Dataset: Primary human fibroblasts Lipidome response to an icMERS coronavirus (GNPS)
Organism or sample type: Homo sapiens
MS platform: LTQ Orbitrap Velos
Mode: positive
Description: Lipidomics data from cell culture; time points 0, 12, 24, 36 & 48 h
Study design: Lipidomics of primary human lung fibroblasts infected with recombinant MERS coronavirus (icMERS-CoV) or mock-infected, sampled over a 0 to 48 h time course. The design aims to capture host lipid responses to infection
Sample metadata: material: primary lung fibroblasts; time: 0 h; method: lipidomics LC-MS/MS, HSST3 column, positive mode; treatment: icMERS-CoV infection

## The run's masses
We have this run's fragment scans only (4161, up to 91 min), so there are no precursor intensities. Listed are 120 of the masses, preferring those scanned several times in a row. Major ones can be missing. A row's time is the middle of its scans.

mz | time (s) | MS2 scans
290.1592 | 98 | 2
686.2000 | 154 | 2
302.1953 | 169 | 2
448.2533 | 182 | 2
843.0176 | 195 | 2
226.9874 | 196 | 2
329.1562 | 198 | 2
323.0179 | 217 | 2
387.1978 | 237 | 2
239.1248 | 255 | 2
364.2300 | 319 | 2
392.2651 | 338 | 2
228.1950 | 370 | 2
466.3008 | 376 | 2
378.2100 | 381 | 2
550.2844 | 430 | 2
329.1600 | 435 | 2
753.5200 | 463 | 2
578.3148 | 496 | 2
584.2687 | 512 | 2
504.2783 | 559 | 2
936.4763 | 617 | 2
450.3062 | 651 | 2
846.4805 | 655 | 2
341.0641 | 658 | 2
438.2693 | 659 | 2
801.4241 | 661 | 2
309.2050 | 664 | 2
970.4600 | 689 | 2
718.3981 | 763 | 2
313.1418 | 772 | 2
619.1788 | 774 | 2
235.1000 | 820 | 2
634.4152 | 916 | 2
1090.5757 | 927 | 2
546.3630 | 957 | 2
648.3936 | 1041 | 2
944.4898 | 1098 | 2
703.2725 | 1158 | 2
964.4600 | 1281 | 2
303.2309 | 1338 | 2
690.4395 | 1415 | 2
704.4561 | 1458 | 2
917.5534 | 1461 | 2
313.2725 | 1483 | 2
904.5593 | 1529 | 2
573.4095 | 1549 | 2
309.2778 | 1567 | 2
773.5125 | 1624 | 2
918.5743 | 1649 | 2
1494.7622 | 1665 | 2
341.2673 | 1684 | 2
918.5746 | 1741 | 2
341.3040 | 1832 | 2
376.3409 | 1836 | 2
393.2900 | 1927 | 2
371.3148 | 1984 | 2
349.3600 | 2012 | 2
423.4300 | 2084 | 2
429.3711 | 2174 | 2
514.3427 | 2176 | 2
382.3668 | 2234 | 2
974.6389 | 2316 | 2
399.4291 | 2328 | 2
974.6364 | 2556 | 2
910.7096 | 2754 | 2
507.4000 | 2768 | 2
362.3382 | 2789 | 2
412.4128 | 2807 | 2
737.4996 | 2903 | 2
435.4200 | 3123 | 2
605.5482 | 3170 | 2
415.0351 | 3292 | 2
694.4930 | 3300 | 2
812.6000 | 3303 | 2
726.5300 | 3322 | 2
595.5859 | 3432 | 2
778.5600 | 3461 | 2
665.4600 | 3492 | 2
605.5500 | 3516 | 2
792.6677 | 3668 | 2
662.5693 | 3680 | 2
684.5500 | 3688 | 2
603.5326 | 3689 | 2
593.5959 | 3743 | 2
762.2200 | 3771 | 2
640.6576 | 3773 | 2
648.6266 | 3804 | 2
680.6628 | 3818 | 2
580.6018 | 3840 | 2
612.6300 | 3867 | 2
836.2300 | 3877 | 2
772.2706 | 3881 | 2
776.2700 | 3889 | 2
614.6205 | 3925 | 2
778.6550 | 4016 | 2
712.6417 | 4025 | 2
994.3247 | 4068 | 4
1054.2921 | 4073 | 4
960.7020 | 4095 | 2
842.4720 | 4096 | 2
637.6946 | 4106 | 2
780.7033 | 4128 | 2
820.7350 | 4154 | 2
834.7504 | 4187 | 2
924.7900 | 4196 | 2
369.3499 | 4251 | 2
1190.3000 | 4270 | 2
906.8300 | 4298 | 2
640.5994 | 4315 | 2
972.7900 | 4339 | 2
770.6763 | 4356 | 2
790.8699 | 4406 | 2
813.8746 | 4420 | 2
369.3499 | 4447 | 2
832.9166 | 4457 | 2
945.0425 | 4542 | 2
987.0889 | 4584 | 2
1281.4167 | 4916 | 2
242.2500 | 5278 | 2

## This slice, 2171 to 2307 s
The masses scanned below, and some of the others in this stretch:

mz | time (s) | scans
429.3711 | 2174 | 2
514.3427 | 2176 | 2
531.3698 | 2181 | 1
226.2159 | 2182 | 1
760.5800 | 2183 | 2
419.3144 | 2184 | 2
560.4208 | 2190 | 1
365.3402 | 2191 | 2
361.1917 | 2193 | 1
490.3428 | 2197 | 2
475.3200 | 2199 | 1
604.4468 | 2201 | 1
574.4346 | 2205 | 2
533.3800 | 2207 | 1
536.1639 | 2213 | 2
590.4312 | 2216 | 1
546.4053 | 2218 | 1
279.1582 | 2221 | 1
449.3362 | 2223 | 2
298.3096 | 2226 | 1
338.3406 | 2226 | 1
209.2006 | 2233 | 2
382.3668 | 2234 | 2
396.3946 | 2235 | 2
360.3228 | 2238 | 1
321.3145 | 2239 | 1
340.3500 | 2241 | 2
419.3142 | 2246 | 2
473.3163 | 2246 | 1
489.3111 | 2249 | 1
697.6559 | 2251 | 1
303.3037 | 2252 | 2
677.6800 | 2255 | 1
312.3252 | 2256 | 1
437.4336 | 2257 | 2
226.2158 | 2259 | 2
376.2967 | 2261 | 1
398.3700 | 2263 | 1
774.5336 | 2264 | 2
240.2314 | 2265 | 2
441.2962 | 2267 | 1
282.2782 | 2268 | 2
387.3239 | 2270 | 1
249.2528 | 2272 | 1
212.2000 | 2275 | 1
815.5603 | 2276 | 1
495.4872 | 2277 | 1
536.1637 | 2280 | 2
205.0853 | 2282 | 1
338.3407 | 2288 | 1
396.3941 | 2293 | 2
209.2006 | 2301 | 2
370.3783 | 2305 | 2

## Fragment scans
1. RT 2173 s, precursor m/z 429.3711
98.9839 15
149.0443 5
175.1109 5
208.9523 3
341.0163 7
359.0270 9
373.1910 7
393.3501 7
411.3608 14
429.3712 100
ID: Ion C29H49O2+, likely [M+H]+ of C29H48O2; structure open.

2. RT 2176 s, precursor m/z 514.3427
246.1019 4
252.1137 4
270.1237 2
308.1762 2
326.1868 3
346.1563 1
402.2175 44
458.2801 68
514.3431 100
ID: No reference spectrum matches. Tentative formulas, best first: C31H49NO3P+, score 0.16. Neutral losses: C4H8 to 458.2801.

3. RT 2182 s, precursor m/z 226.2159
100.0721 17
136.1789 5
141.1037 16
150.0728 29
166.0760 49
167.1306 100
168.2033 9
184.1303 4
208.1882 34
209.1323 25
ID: Best ion formula, uncertain: C14H28NO+. Much of the strong signal is not assigned to this ion.

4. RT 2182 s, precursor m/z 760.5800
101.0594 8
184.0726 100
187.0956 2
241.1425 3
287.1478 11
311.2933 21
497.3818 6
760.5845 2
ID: Level 3: PC 34:1 | C42H82NO8P | [M+H]+. Only the total of carbons and double bonds is known.
Fragment ions:
  101.0594 C5H9O2+
  184.0726 C5H15NO4P+
  311.2933 C20H39O2+
  760.5845 C42H83NO8P+ precursor

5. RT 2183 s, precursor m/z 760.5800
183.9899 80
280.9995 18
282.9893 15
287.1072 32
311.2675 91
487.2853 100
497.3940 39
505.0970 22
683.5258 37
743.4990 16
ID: Composition C42H83NO8P+; not identified further. This scan alone may not settle the call. Much of the strong signal is not assigned to this ion.

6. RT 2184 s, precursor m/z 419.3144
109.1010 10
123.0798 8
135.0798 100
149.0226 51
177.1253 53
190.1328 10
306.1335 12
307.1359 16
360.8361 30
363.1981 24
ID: Composition C26H43O4+; not identified further. Class: Benzene and substituted derivatives.
Fragment ions:
  109.1010 C8H13+
  123.0798 C8H11O+
  135.0798 C9H11O+
  149.0226 C8H5O3+

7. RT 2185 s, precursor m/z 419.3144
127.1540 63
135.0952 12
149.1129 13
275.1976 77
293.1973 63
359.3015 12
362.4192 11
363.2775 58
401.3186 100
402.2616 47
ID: Composition C26H43O4+; not identified further. This scan alone may not settle the call. Much of the strong signal is not assigned to this ion.

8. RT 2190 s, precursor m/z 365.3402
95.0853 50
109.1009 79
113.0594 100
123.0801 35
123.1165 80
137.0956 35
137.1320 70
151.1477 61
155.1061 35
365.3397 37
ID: Composition C24H45O2+; not identified further.
Fragment ions:
  95.0853 C7H11+
  109.1009 C8H13+
  113.0594 C6H9O2+
  123.0801 C8H11O+
  123.1165 C9H15+
  137.0956 C9H13O+
  137.1320 C10H17+
  151.1477 C11H19+
  155.1061 C9H15O2+
  365.3397 C24H45O2+ precursor

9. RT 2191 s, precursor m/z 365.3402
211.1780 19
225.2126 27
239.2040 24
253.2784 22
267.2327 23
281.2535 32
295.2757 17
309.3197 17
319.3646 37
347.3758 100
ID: Composition C24H45O2+; not identified further. This scan alone may not settle the call. Much of the strong signal is not assigned to this ion.

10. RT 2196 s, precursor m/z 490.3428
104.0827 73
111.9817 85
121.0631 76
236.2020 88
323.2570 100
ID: Best ion formula, uncertain: C29H49NO3P+. This ion alone may not settle the call.

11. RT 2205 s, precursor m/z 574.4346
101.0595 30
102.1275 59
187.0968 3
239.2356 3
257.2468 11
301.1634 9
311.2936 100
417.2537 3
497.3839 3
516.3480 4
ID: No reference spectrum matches. No formula scored well. Small ions: 102.1275 C6H16N+, 101.0595 C5H9O2+.

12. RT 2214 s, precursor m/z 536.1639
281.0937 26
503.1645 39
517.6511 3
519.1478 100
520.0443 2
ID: Reads as siloxane background ion. This scan alone may not settle the call.

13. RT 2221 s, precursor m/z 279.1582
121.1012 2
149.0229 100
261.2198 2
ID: [M+H]+ of C16H22O4; a weak lead is Dibutyl phthalate, CCCCOC(=O)c1ccccc1C(=O)OCCCC or something close to it. Class: Benzene and substituted derivatives.
Fragment ions:
  149.0229 C8H5O3+

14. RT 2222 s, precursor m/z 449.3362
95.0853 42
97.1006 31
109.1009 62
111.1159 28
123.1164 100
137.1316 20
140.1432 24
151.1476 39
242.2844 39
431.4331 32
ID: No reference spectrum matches. Tentative formulas, best first: C26H45N2O4+, score 0.43. Small ions: 151.1476 C11H19+, 140.1432 C9H18N+, 137.1316 C10H17+, 123.1164 C9H15+, 111.1159 C8H15+, 109.1009 C8H13+, 97.1006 C7H13+, 95.0853 C7H11+.

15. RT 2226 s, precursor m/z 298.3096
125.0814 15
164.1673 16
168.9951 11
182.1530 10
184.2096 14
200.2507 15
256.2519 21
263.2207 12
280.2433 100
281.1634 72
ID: Best ion formula, uncertain: C19H40NO+. Much of the strong signal is not assigned to this ion.

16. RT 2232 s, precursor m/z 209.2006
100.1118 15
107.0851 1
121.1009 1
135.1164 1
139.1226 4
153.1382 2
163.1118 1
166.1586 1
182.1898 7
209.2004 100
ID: Ion C13H25N2+, likely [M+H]+ of C13H24N2; structure open.
Fragment ions:
  100.1118 C6H14N+
  139.1226 C8H15N2+ loss of C5H10
  153.1382 C9H17N2+ loss of C4H8
  166.1586 C11H20N+ loss of C2H5N
  182.1898 C12H24N+ loss of HCN
  209.2004 C13H25N2+ precursor

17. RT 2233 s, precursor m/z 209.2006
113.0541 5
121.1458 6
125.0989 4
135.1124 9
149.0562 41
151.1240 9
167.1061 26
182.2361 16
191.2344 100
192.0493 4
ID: Composition C13H25N2+; not identified further. This scan alone may not settle the call. Much of the strong signal is not assigned to this ion.

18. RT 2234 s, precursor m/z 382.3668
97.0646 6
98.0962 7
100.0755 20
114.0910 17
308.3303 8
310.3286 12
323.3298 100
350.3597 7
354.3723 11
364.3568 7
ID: Ion C24H48NO2+, likely [M+H]+ of C24H47NO2; structure open.
Fragment ions:
  97.0646 C6H9O+
  98.0962 C6H12N+
  100.0755 C5H10NO+
  114.0910 C6H12NO+
  308.3303 C21H42N+ loss of C3H6O2
  323.3298 C22H43O+ loss of C2H5NO
  354.3723 C23H48NO+ loss of CO
  364.3568 C24H46NO+ loss of H2O

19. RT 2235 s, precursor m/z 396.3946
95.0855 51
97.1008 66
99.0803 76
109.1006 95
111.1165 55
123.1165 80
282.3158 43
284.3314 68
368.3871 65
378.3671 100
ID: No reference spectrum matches. No formula scored well. Small ions: 123.1165 C9H15+, 111.1165 C8H15+, 109.1006 C8H13+, 99.0803 C6H11O+, 97.1008 C7H13+, 95.0855 C7H11+.

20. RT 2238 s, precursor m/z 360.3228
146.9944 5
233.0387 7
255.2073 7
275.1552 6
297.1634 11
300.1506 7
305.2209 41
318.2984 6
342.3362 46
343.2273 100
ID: Best ion formula, uncertain: C22H43NNaO+. This ion alone may not settle the call.

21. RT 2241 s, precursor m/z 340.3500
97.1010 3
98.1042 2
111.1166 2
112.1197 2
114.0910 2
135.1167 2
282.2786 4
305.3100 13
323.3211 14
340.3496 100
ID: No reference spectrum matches. No formula scored well. Small ions: 135.1167 C10H15+, 111.1166 C8H15+, 97.1010 C7H13+.

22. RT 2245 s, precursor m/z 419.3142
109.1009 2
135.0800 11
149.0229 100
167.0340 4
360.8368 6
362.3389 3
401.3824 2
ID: Ion C26H43O4+, likely [M+H]+ of C26H42O4; structure open. Class: Benzene and substituted derivatives.
Structure candidates for C26H42O4 [M+H]+, most likely first:
  Diisononyl phthalate, CC(C)CCCCCCOC(=O)c1ccccc1C(=O)OCCCCCCC(C)C: 0.13
  CCCCC(C)COC(=O)c1ccccc1C(=O)OCCC(C)CC(C)CCCC: 0.07
  Dinonyl phthalate, CCCCCCCCCOC(=O)c1ccccc1C(=O)OCCCCCCCCC: 0.07
  Octyl decyl phthalate, CCCCCCCCCCOC(=O)c1ccccc1C(=O)OCCCCCCCC: 0.07
  bis(2-ethylheptyl) benzene-1,2-dicarboxylate, CCCCCC(CC)COC(=O)c1ccccc1C(=O)OCC(CC)CCCCC: 0.04
  other: 0.62
Fragment ions:
  135.0800 C9H11O+
  149.0229 C8H5O3+
  167.0340 C8H7O4+

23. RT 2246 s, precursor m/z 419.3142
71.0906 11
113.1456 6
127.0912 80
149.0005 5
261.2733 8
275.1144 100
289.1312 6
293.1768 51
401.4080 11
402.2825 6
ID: Composition C26H43O4+; not identified further. This scan alone may not settle the call. Much of the strong signal is not assigned to this ion.

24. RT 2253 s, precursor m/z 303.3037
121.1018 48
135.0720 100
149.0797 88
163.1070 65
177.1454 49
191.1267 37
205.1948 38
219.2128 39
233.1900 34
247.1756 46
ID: Composition C22H39+; not identified further. This scan alone may not settle the call. Much of the strong signal is not assigned to this ion.

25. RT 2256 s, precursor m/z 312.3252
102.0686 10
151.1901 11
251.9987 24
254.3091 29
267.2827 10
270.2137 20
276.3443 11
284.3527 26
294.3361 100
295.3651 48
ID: Best ion formula, uncertain: C20H42NO+.

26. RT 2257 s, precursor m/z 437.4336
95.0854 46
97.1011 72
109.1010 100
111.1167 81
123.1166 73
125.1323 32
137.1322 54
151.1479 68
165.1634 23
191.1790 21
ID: Ion C29H57O2+, likely [M+H]+ of C29H56O2; structure open.
Fragment ions:
  95.0854 C7H11+
  97.1011 C7H13+
  109.1010 C8H13+
  111.1167 C8H15+
  123.1166 C9H15+
  125.1323 C9H17+
  137.1322 C10H17+
  151.1479 C11H19+
  165.1634 C12H21+
  191.1790 C14H23+

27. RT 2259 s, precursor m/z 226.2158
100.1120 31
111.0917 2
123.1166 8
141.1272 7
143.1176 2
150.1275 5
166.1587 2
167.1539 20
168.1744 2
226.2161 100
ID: Best ion formula, uncertain: C14H28NO+. This scan alone may not settle the call.
Fragment ions:
  100.1120 C6H14N+
  123.1166 C9H15+
  141.1272 C9H17O+ loss of C5H11N
  166.1587 C11H20N+ loss of C3H8O
  168.1744 C11H22N+ loss of C3H6O
  226.2161 C14H28NO+ precursor

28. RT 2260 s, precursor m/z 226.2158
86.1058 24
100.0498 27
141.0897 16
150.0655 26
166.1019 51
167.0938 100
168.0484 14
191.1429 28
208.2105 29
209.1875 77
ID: Best ion formula, uncertain: C14H28NO+. Much of the strong signal is not assigned to this ion.

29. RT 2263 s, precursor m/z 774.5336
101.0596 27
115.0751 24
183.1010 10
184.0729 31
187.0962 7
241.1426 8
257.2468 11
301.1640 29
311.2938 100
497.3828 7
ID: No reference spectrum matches. No formula scored well. Small ions: 115.0751 C6H11O2+, 101.0596 C5H9O2+.

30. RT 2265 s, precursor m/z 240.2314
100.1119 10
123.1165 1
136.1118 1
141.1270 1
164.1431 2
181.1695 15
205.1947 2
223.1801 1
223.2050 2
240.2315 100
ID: Best ion formula, uncertain: C15H30NO+.

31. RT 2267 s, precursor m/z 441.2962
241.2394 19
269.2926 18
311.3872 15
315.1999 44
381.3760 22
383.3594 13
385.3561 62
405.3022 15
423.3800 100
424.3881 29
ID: Best ion formula, uncertain: C26H42NaO4+. This ion alone may not settle the call.

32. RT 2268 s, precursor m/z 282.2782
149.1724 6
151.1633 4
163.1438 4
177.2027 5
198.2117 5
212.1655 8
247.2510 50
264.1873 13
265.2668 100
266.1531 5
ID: Best ion formula, uncertain: C18H36NO+. Much of the strong signal is not assigned to this ion.

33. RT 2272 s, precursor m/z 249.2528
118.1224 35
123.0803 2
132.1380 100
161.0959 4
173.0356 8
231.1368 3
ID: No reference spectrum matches. No formula scored well. Small ions: 132.1380 C7H18NO+, 118.1224 C6H16NO+.

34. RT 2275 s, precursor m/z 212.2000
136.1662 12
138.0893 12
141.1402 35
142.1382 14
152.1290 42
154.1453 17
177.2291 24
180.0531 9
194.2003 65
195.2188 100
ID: Best ion formula, uncertain: C13H26NO+. Much of the strong signal is not assigned to this ion.

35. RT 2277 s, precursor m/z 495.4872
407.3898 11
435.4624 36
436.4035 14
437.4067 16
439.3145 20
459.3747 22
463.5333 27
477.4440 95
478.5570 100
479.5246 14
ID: Best ion formula, uncertain: C31H63N2O2+. This scan alone may not settle the call. Much of the strong signal is not assigned to this ion.

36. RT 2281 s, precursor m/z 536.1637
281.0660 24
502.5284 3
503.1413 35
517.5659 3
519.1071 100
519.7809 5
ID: Reads as siloxane background ion. This scan alone may not settle the call.

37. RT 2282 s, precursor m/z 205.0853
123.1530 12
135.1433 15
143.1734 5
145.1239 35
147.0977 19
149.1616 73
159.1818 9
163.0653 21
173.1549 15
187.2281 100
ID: Best ion formula, uncertain: C12H13O3+. This scan alone may not settle the call. Much of the strong signal is not assigned to this ion.

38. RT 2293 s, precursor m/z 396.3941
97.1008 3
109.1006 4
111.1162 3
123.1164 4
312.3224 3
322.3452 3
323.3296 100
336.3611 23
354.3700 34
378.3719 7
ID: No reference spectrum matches. Tentative formulas, best first: C24H50N3O+, score 0.23.

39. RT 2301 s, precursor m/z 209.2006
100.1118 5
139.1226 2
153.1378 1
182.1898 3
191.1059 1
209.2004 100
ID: Ion C13H25N2+, likely [M+H]+ of C13H24N2; structure open.
Fragment ions:
  100.1118 C6H14N+
  139.1226 C8H15N2+ loss of C5H10
  153.1378 C9H17N2+ loss of C4H8
  182.1898 C12H24N+ loss of HCN
  209.2004 C13H25N2+ precursor

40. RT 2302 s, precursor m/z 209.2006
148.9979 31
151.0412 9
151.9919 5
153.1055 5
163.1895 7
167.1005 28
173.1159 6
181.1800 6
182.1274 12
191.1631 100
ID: Composition C13H25N2+; not identified further. This scan alone may not settle the call. Much of the strong signal is not assigned to this ion.

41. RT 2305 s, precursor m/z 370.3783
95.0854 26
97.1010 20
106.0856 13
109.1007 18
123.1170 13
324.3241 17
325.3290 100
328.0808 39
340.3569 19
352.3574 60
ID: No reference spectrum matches. No formula scored well. Small ions: 123.1170 C9H15+, 109.1007 C8H13+, 106.0856 C4H12NO2+, 97.1010 C7H13+, 95.0854 C7H11+.

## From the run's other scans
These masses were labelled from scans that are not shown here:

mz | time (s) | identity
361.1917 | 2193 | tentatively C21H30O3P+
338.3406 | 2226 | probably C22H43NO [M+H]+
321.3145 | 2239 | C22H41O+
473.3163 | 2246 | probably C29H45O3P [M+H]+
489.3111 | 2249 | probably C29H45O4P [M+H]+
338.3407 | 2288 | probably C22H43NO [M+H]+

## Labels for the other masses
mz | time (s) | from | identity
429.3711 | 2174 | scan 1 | probably C29H48O2 [M+H]+
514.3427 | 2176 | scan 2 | not assigned
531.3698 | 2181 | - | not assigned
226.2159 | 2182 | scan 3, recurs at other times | tentatively C14H28NO+ (the spectrum may be mixed) (perhaps background, or a peak's tail)
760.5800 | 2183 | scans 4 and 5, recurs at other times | PC 34:1, C42H82NO8P [M+H]+ (perhaps background, or a peak's tail)
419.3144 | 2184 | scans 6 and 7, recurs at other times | C26H43O4+ (perhaps background, or a peak's tail)
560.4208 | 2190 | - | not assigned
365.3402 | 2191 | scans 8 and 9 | C24H45O2+
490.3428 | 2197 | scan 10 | tentatively C29H49NO3P+
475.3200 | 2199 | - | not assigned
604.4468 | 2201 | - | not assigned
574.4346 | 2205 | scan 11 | not assigned
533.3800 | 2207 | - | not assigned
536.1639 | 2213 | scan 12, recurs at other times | probably a siloxane background ion (perhaps background, or a peak's tail)
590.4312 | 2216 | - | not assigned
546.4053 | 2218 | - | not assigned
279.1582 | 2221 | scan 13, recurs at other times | tentatively Dibutyl phthalate or an isomer, C16H22O4 [M+H]+, usually a lab contaminant (perhaps background, or a peak's tail)
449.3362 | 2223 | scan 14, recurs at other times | not assigned (perhaps background, or a peak's tail)
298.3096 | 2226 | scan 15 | tentatively C19H40NO+ (the spectrum may be mixed)
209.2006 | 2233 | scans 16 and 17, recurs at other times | probably C13H24N2 [M+H]+ (perhaps background, or a peak's tail)
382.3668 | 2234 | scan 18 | probably C24H47NO2 [M+H]+
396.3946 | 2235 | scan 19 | not assigned
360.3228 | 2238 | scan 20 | tentatively C22H43NNaO+
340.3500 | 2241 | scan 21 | not assigned
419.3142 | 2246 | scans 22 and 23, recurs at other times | probably C26H42O4 [M+H]+ (perhaps background, or a peak's tail)
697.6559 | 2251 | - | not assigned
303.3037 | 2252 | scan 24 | probably C22H39+ (the spectrum may be mixed)
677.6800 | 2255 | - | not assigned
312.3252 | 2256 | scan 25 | tentatively C20H42NO+
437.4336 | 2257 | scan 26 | probably C29H56O2 [M+H]+
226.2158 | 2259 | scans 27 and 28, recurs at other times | tentatively C14H28NO+ (perhaps background, or a peak's tail)
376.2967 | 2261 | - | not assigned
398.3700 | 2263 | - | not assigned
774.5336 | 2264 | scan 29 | not assigned
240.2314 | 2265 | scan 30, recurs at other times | tentatively C15H30NO+ (perhaps background, or a peak's tail)
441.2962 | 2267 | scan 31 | tentatively C26H42NaO4+
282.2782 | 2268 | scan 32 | tentatively C18H36NO+ (the spectrum may be mixed)
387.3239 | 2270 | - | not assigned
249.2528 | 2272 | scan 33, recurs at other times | not assigned (perhaps background, or a peak's tail)
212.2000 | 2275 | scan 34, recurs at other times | tentatively C13H26NO+ (the spectrum may be mixed) (perhaps background, or a peak's tail)
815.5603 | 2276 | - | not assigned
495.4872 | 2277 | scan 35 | tentatively C31H63N2O2+ (the spectrum may be mixed)
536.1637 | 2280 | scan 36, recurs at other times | probably a siloxane background ion (perhaps background, or a peak's tail)
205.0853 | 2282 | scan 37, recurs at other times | tentatively C12H13O3+ (the spectrum may be mixed) (perhaps background, or a peak's tail)
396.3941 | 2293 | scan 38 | not assigned
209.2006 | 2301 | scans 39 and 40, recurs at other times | probably C13H24N2 [M+H]+ (perhaps background, or a peak's tail)
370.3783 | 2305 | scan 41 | not assigned